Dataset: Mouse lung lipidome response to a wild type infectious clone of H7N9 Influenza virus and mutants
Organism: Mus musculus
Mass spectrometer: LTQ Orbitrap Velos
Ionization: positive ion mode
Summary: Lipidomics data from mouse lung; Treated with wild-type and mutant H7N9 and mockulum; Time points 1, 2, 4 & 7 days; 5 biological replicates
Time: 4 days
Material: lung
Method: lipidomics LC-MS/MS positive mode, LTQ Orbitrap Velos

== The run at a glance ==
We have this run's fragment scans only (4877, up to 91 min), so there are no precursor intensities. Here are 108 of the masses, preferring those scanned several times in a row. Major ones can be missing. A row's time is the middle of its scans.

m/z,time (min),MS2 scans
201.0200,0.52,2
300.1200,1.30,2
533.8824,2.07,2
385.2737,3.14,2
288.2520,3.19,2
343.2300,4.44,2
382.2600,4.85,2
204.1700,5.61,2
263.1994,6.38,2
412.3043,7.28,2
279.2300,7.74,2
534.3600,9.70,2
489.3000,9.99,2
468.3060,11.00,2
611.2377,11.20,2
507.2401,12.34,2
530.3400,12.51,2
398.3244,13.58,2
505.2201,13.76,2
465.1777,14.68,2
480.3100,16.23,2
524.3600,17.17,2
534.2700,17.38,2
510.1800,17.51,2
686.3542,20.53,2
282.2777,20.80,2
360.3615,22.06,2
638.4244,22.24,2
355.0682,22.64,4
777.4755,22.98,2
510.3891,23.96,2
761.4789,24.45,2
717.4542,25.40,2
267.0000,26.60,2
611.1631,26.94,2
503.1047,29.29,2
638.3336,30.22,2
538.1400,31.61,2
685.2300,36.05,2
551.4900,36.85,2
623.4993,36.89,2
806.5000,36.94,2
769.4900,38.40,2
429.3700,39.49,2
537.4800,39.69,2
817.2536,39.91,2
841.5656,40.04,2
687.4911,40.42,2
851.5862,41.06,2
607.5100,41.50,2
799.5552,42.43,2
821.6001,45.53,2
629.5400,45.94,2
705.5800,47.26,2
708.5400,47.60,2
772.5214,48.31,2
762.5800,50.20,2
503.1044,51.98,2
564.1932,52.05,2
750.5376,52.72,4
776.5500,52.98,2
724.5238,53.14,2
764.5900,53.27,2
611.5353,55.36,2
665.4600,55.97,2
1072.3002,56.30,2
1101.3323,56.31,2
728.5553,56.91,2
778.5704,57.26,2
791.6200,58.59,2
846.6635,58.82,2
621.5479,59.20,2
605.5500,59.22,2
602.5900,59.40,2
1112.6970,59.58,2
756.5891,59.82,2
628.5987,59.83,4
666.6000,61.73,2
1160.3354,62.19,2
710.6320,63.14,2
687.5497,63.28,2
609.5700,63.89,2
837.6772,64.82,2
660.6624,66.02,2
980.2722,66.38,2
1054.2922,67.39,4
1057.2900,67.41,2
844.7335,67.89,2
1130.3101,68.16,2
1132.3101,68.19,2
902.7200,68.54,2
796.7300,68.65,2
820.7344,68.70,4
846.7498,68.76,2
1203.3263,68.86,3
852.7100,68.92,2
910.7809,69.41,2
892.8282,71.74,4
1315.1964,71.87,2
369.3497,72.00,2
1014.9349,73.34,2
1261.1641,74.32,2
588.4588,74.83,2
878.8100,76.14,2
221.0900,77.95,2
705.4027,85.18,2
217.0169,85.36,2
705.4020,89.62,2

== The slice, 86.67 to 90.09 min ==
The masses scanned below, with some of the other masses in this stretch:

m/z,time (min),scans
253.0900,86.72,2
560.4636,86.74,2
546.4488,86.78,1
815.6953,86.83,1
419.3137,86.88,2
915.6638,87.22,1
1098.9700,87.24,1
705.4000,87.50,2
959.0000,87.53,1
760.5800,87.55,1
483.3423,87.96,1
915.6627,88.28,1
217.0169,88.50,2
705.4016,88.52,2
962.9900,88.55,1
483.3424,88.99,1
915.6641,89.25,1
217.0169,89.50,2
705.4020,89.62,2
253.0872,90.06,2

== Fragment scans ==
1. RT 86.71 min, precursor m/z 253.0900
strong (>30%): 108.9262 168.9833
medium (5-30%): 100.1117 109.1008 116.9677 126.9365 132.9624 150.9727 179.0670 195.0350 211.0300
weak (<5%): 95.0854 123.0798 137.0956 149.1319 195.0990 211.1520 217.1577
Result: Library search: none. Formula: undetermined. Fragments with one fitting formula: 109.1008 C8H13+.

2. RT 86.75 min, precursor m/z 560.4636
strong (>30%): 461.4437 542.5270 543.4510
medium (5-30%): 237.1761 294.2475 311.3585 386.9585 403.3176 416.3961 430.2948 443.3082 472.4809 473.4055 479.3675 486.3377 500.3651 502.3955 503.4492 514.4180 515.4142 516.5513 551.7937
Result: Ion formula probably C35H62NO4+. This scan alone may not settle the call. Some main peaks are unassigned, so the spectrum may be mixed.

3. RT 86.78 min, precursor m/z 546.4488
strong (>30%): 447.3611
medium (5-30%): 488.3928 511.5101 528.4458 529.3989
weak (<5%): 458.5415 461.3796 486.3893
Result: Ion formula probably C34H60NO4+.
Annotated peaks:
  m/z 447.3611 C32H47O+

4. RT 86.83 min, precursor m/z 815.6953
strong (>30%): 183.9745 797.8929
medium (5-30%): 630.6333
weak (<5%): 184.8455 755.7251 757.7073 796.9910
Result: Ion formula probably C47H96N2O6P+.

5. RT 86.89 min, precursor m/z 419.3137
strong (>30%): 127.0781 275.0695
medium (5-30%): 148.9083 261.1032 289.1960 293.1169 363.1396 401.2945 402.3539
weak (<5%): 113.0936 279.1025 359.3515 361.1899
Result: Ion formula probably C26H43O4+. This scan alone may not settle the call. Some main peaks are unassigned, so the spectrum may be mixed.

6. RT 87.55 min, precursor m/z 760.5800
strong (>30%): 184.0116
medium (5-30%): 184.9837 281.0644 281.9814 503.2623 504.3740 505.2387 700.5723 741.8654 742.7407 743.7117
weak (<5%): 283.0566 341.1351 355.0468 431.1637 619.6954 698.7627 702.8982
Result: Ion formula C42H83NO8P+; adduct and structure open.
Annotated peaks:
  m/z 184.9837 C3H6O7P+
  m/z 283.0566 C9H16O8P+

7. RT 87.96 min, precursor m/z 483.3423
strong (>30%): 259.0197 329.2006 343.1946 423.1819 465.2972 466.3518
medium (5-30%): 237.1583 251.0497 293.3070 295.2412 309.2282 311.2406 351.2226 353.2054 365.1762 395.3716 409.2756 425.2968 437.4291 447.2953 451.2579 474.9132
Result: Ion formula C29H48NaO4+; adduct and structure open. Another ion of the same compound would help confirm this.

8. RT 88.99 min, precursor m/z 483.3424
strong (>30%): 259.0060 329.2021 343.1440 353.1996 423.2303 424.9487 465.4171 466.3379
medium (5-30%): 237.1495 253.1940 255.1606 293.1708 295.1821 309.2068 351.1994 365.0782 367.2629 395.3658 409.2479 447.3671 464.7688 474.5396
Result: Ion formula probably C29H48NaO4+. Another ion of the same compound would help confirm this.

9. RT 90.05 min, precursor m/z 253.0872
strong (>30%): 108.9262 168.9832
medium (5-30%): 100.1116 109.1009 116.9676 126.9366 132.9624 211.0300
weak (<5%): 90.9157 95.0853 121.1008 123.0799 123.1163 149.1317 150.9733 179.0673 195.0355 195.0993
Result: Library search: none. Formula: undetermined. Fragments with one fitting formula: 109.1009 C8H13+.

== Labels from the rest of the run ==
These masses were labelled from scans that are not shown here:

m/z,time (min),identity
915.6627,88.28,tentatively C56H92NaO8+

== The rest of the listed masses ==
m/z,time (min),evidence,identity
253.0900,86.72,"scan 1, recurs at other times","no label (perhaps background, or a peak's tail)"
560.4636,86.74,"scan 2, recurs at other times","tentatively C35H62NO4+ (the spectrum may be mixed) (perhaps background, or a peak's tail)"
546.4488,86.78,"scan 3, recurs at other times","tentatively C34H60NO4+ (perhaps background, or a peak's tail)"
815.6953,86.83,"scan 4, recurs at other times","tentatively C47H96N2O6P+ (perhaps background, or a peak's tail)"
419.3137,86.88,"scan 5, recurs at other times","tentatively C26H43O4+ (the spectrum may be mixed) (perhaps background, or a peak's tail)"
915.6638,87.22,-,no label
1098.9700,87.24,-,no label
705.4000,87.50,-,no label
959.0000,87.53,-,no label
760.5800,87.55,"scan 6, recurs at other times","C42H83NO8P+ (perhaps background, or a peak's tail)"
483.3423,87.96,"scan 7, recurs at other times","probably C29H48NaO4+ (perhaps background, or a peak's tail)"
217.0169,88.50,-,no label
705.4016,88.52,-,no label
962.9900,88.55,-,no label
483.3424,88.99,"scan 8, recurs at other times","tentatively C29H48NaO4+ (perhaps background, or a peak's tail)"
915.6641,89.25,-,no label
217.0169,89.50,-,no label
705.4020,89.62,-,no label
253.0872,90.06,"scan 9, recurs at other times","no label (perhaps background, or a peak's tail)"